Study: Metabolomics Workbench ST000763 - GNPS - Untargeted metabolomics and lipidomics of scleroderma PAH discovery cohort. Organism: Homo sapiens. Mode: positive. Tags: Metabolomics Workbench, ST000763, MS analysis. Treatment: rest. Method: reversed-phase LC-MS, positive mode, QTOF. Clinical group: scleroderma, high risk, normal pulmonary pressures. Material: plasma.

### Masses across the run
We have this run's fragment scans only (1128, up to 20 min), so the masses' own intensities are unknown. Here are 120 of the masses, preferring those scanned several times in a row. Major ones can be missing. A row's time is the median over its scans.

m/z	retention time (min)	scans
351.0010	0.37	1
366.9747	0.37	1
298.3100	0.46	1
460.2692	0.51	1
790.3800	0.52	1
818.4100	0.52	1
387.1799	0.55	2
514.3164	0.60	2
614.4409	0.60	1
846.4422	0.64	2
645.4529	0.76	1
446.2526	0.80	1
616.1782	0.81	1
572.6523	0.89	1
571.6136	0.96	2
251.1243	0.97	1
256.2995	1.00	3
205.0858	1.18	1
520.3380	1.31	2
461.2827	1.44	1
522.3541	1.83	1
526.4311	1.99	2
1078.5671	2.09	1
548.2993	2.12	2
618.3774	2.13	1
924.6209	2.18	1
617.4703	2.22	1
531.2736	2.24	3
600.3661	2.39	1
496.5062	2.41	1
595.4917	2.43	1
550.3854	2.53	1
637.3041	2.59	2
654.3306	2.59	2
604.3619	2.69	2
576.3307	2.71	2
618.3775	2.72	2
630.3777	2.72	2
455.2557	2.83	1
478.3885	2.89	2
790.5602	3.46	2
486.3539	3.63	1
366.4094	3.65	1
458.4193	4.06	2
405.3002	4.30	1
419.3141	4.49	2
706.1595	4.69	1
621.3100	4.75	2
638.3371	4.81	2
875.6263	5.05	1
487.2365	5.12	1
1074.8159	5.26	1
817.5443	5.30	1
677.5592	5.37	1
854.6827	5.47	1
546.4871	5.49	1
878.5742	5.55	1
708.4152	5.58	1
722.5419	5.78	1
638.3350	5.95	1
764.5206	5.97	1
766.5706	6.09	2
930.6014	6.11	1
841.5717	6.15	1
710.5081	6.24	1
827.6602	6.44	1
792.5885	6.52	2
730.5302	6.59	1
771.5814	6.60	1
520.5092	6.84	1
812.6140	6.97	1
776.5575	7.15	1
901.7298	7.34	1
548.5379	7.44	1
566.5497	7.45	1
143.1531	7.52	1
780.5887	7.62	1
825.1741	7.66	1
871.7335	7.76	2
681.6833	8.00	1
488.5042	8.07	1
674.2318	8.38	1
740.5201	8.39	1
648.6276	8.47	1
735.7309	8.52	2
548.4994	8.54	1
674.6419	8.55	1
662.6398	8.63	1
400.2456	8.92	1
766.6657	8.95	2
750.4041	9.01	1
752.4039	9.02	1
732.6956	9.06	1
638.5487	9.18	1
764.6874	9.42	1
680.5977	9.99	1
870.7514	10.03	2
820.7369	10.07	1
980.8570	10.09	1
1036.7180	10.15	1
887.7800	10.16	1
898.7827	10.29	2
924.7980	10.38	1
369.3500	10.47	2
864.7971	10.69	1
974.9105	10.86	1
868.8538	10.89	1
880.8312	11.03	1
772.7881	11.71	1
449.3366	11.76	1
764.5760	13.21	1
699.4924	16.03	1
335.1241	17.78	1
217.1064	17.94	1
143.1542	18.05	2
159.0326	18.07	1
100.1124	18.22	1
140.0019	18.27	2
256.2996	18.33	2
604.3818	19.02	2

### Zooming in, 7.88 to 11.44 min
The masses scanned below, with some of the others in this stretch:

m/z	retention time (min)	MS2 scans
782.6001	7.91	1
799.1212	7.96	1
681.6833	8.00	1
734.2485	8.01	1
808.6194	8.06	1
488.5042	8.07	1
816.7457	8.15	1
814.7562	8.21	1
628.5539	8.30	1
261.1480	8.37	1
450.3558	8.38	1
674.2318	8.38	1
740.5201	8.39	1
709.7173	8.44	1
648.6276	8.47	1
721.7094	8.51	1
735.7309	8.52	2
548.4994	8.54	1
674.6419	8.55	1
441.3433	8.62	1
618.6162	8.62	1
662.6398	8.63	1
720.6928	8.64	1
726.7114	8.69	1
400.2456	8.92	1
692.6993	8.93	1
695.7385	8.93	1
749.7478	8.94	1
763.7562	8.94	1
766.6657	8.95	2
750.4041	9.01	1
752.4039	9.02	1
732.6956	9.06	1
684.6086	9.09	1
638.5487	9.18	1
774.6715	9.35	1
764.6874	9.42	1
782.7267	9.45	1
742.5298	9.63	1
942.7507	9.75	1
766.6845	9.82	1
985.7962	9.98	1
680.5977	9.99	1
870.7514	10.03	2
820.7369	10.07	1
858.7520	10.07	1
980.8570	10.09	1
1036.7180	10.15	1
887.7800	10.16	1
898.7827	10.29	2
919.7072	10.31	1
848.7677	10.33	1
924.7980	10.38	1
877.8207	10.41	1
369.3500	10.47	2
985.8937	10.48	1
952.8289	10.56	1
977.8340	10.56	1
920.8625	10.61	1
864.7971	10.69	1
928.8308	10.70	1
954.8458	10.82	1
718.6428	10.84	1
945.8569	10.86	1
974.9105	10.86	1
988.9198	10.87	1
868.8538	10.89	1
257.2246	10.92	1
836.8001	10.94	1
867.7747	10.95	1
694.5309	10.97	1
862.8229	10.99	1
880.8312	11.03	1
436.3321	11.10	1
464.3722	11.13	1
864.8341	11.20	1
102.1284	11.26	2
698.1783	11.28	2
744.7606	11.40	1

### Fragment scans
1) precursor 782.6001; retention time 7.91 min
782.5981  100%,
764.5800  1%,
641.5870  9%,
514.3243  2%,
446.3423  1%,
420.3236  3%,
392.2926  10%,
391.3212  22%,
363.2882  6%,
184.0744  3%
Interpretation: The ion is best explained as C45H85NO7P+.
Fragment ions:
- 184.0744 = C5H15NO4P+
- 363.2882 = C23H39O3+
- 391.3212 = C25H43O3+
- 392.2926 = C20H43NO4P+
- 420.3236 = C22H47NO4P+
- 446.3423 = C24H49NO4P+
- 641.5870 = C43H77O3+

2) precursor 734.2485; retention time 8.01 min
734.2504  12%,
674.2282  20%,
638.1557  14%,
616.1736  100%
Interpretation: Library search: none. Candidate ion formulas, none certain: C31H44NO19+, score 0.22. Losses from the precursor: C2H4O2 to 674.2282.

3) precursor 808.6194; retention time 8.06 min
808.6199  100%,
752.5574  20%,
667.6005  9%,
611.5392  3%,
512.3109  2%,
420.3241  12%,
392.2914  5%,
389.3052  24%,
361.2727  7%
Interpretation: Likely formula C47H86NO7P ([M+H]+, ion C47H87NO7P+). (p = 0.99). Class: Glycerophospholipids.
Fragment ions:
- 361.2727 = C23H37O3+
- 389.3052 = C25H41O3+
- 392.2914 = C20H43NO4P+
- 420.3241 = C22H47NO4P+
- 611.5392 = C41H71O3+
- 667.6005 = C45H79O3+
- 752.5574 = C43H79NO7P+ (C4H8 lost)
- 808.6199 = C47H87NO7P+ (precursor)

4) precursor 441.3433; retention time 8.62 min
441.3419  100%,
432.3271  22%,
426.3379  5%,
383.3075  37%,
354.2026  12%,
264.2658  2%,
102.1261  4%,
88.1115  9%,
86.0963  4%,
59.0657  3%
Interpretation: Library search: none. No formula scored well. Low-mass fragments fit 88.1115 C5H14N+, 86.0963 C5H12N+.

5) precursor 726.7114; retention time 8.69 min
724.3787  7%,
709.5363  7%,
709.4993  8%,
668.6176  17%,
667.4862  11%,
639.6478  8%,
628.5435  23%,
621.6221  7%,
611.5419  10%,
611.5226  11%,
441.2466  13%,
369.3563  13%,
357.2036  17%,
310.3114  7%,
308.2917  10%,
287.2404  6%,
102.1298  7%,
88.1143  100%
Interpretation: Best ion formula, uncertain: C49H92NO2+.

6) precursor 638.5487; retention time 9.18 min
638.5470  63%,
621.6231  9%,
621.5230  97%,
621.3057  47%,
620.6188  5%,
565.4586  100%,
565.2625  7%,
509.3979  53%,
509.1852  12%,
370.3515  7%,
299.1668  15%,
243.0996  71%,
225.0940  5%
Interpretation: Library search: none. Candidate ion formulas, none certain: C37H72N3O5+, score 0.09. Losses from the precursor: NH3 to 621.5230.

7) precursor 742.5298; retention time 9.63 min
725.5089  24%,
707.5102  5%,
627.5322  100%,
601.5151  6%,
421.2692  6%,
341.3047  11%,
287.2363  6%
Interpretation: Likely formula C41H73O8P ([M+NH4]+, ion C41H77NO8P+).

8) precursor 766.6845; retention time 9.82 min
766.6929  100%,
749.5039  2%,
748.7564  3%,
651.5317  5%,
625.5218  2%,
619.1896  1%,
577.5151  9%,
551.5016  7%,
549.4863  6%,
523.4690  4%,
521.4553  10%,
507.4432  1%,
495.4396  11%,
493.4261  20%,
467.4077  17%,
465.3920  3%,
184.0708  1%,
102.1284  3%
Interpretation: Best ion formula, uncertain: C47H92NO6+. This scan alone may not settle the call. (p = 0.84).
Fragment ions:
- 465.3920 = C29H53O4+
- 467.4077 = C29H55O4+
- 493.4261 = C31H57O4+
- 495.4396 = C31H59O4+
- 507.4432 = C32H59O4+
- 521.4553 = C33H61O4+
- 549.4863 = C35H65O4+
- 551.5016 = C35H67O4+
- 766.6929 = C47H92NO6+ (precursor)

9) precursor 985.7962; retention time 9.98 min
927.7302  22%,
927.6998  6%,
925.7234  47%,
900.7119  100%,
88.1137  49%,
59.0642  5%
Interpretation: The ion is C63H105N2O6+. This ion alone may not settle the call. (p = 0.94).
Fragment ions:
- 900.7119 = C58H94NO6+ (C5H11N lost)
- 925.7234 = C60H95NO6+•
- 927.7302 = C60H97NO6+•

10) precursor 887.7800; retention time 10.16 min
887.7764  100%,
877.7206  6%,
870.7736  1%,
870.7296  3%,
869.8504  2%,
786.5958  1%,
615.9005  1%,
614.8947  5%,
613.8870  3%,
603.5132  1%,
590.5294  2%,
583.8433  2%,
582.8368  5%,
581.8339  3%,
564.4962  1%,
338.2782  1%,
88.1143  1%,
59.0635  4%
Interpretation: The ion is C55H103N2O6+. This ion alone may not settle the call.

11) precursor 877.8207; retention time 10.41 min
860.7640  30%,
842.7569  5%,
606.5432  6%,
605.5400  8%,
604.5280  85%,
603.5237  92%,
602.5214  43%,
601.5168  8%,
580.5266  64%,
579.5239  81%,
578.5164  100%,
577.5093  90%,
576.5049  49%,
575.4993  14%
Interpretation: Best ion formula, uncertain: C56H109O6+. This ion alone may not settle the call. Some main peaks are unassigned, so the spectrum may be mixed.

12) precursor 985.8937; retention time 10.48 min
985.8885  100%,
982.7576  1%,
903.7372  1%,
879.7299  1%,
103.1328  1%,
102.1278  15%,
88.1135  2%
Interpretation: Best ion formula, uncertain: C63H118NO6+. (p = 0.77) Class: Glycerolipids. What was isolated is the M+1 isotope of that ion.

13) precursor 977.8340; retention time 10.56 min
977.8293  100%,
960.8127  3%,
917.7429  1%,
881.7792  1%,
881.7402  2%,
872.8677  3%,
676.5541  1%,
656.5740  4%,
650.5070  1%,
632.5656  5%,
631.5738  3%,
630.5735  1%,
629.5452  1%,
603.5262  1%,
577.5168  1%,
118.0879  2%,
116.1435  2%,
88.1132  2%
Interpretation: Best ion formula, uncertain: C63H110NO6+. What was isolated is the M+1 isotope of that ion. (p = 0.65)

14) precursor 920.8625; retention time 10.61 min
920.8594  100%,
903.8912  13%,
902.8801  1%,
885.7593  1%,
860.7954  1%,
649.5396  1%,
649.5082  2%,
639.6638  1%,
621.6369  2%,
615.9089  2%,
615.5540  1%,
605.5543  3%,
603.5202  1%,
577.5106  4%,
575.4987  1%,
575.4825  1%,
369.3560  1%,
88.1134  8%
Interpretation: The ion is C58H114NO6+.

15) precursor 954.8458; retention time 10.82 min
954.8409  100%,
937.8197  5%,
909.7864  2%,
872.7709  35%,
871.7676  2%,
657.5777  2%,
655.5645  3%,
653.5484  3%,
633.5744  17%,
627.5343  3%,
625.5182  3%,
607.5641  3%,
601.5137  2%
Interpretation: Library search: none. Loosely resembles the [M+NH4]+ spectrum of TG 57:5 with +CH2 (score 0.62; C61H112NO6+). No formula scored well. Losses from the precursor: NH3 to 937.8197.

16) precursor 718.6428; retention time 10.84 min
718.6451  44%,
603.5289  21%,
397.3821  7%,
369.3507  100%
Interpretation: A weak lead: CE 22:4, C49H80O2, [M+NH4]+. This scan alone may not settle the call. (p = 0.50).
Fragment ions:
- 369.3507 = C27H45+
- 397.3821 = C29H49+
- 718.6451 = C49H84NO2+ (precursor)

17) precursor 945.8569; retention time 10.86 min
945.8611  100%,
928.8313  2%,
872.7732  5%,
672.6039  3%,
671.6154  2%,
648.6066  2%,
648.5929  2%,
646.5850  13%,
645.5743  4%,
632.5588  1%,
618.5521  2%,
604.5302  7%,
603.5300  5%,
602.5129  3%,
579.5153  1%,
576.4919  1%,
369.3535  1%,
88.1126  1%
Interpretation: The ion is C59H113N2O6+. This ion alone may not settle the call. (p = 0.96).
Fragment ions:
- 88.1126 = C5H14N+
- 369.3535 = C27H45+
- 602.5129 = C38H68NO4+
- 603.5300 = C34H71N2O6+
- 604.5302 = C38H70NO4+
- 632.5588 = C40H74NO4+
- 645.5743 = C41H75NO4+•
- 648.5929 = C41H78NO4+
- 872.7732 = C55H102NO6+ (C4H11N lost)
- 928.8313 = C59H110NO6+ (NH3 lost)
- 945.8611 = C59H113N2O6+ (precursor)

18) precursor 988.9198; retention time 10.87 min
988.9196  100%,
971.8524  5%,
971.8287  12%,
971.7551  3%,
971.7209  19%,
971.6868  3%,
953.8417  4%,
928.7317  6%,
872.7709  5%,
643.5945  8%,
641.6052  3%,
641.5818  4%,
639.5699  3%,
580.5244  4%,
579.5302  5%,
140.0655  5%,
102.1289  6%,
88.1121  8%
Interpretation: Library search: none. No formula scored well. Low-mass fragments fit 102.1289 C6H16N+, 88.1121 C5H14N+.

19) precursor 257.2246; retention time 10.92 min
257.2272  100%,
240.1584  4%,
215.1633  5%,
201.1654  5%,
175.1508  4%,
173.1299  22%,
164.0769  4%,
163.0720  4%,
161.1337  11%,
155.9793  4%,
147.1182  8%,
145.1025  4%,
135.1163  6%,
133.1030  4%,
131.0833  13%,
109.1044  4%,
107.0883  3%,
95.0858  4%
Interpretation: Best ion formula, uncertain: C19H29+. This scan alone may not settle the call.

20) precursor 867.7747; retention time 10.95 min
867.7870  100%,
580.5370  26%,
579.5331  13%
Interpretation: The ion is C55H104NaO5+. This ion alone may not settle the call.

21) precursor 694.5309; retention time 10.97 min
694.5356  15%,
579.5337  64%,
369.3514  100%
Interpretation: A weak lead: PA 34:0, C37H73O8P, [M+NH4]+. (p = 0.68).
Fragment ions:
- 369.3514 = C27H45+
- 694.5356 = C37H77NO8P+ (precursor)

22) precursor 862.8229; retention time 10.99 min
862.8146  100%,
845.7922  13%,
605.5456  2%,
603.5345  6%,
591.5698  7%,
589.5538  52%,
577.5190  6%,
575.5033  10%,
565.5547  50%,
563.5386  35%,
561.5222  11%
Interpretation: [M+NH4]+ of C55H104O5. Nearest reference: TG O-52:2; the fit is partial. Compound class: ether triacylglycerol.
Fragment ions:
- 561.5222 = C37H69O3+
- 563.5386 = C37H71O3+
- 565.5547 = C37H73O3+
- 589.5538 = C39H73O3+
- 862.8146 = C55H108NO5+ (precursor)

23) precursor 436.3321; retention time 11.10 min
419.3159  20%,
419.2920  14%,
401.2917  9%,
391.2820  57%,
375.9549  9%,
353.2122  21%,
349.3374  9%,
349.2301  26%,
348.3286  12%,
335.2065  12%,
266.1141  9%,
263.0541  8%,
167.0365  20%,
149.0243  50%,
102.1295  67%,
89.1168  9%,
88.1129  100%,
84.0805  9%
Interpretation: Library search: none. No formula scored well. Low-mass fragments fit 88.1129 C5H14N+, 84.0805 C5H10N+.

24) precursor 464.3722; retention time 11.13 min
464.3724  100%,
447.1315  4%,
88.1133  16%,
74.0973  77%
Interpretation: Best ion formula, uncertain: C28H50NO4+. (p = 0.76). Class: Steroids and steroid derivatives.
Fragment ions:
- 74.0973 = C4H12N+
- 88.1133 = C5H14N+
- 464.3724 = C28H50NO4+ (precursor)

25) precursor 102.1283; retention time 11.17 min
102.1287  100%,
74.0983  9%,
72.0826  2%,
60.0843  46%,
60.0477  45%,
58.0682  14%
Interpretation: Best ion formula, uncertain: C6H16N+. Some main peaks are unassigned, so the spectrum may be mixed.

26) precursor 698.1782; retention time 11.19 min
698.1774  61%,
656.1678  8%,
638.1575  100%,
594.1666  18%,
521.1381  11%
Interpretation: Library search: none. Candidate ion formulas, none certain: C26H36NO21+, score 0.08. Losses from the precursor: C2H4O2 to 638.1575.

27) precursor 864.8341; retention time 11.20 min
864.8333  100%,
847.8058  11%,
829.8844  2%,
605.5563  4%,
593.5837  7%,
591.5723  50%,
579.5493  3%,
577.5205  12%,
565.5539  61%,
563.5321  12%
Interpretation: The ion is C55H110NO5+. (p = 0.99).
Fragment ions:
- 565.5539 = C37H73O3+
- 591.5723 = C39H75O3+
- 864.8333 = C55H110NO5+ (precursor)

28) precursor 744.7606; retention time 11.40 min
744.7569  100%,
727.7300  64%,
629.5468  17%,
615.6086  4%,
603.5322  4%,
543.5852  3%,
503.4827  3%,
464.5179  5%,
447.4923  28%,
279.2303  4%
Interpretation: Likely formula C50H94O2 ([M+NH4]+, ion C50H98NO2+). (p = 0.80).
Fragment ions:
- 447.4923 = C32H63+
- 464.5179 = C32H66N+
- 503.4827 = C34H63O2+
- 543.5852 = C39H75+
- 615.6086 = C42H79O2+
- 727.7300 = C50H95O2+ (NH3 lost)
- 744.7569 = C50H98NO2+ (precursor)
Ranked candidates for C50H94O2 [M+NH4]+:
- 0.28 dotriacontyl (9Z,12Z,15Z)-octadeca-9,12,15-trienoate, CCC=CCC=CCC=CCCCCCCCC(=O)OCCCCCCCCCCCCCCCCCCCCCCCCCCCCCCCC
- 0.08 CCC=CCC=CCC=CCCCCCCCC(=O)OCCCCCCCCCCCCCCCCCCCCCCCCCCCCC(C)CC
- 0.07 CCC=CCC=CCC=CCCCCCCCC(=O)OCCCCCCCCCCCCCCCCCCCCCCCCCCCCCC(C)C
- 0.57 other

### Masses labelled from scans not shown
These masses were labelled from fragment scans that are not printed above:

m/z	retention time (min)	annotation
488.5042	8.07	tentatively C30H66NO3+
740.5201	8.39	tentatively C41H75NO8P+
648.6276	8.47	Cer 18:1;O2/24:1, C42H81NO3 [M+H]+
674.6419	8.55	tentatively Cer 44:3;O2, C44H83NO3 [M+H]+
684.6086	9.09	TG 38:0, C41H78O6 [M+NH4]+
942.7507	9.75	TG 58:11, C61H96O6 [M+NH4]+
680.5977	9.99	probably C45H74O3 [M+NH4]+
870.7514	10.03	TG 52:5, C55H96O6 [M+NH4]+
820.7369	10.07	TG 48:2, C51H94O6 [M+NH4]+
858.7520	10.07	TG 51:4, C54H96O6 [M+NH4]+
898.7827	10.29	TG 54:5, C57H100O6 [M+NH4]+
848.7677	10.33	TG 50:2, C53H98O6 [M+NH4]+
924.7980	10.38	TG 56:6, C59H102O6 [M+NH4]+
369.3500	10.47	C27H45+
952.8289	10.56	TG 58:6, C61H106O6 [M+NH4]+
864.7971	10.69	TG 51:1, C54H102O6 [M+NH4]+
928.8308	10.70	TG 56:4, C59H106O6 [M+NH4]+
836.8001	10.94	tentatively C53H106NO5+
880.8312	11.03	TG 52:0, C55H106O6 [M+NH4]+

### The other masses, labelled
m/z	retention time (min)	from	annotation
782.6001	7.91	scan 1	C45H85NO7P+
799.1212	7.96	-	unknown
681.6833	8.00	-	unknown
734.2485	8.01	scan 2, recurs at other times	unknown (perhaps background, or a peak's tail)
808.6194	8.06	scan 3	probably C47H86NO7P [M+H]+
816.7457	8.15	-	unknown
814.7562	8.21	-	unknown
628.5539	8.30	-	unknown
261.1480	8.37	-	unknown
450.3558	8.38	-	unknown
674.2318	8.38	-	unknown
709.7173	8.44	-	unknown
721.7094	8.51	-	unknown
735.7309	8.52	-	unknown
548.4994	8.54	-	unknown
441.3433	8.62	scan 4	unknown
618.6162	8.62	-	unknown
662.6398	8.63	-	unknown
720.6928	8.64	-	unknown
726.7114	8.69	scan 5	tentatively C49H92NO2+
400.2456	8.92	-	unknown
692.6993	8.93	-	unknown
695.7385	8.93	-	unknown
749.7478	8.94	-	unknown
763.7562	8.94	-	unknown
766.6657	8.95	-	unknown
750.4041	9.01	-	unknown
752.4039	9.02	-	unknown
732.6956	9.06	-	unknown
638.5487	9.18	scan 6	unknown
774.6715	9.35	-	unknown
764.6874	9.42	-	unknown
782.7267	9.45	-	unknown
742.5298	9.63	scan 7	probably C41H73O8P [M+NH4]+
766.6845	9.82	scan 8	tentatively C47H92NO6+
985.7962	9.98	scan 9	probably C63H105N2O6+
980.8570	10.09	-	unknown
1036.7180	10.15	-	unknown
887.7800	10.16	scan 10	probably C55H103N2O6+
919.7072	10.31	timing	probably [M+K]+ of the molecule that gives 898.7827 (TG 54:5)
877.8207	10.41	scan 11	tentatively C56H109O6+ (the spectrum may be mixed)
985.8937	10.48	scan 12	perhaps an isotope peak of C63H118NO6+
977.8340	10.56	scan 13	perhaps an isotope peak of C63H110NO6+
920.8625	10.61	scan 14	probably C58H114NO6+
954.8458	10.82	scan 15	unknown
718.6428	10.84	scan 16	tentatively CE 22:4, C49H80O2 [M+NH4]+
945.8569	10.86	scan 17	probably C59H113N2O6+
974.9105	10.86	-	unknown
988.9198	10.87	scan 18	unknown
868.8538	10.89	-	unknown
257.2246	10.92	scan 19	tentatively C19H29+
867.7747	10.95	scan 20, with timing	probably [M+Na]+ of the molecule that gives 862.8229 (tentatively TG O-52:2 or an isomer)
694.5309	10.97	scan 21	tentatively PA 34:0, C37H73O8P [M+NH4]+
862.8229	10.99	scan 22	tentatively TG O-52:2 or an isomer, C55H104O5 [M+NH4]+
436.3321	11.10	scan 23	unknown
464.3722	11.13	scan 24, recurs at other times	tentatively C28H50NO4+ (perhaps background, or a peak's tail)
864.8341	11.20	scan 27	C55H110NO5+
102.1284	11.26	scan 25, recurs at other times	tentatively C6H16N+ (the spectrum may be mixed) (perhaps background, or a peak's tail)
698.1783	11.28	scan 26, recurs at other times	unknown (perhaps background, or a peak's tail)
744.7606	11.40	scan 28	probably C50H94O2 [M+NH4]+

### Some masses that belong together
- At 10.29 min, 2 masses probably come from one molecule, TG 54:5 (C57H100O6): 898.7827 [M+NH4]+ and 919.7072 [M+K]+.
- At 10.99 min, 2 masses probably come from one molecule, tentatively TG O-52:2 or an isomer (C55H104O5): 862.8229 [M+NH4]+ and 867.7747 [M+Na]+.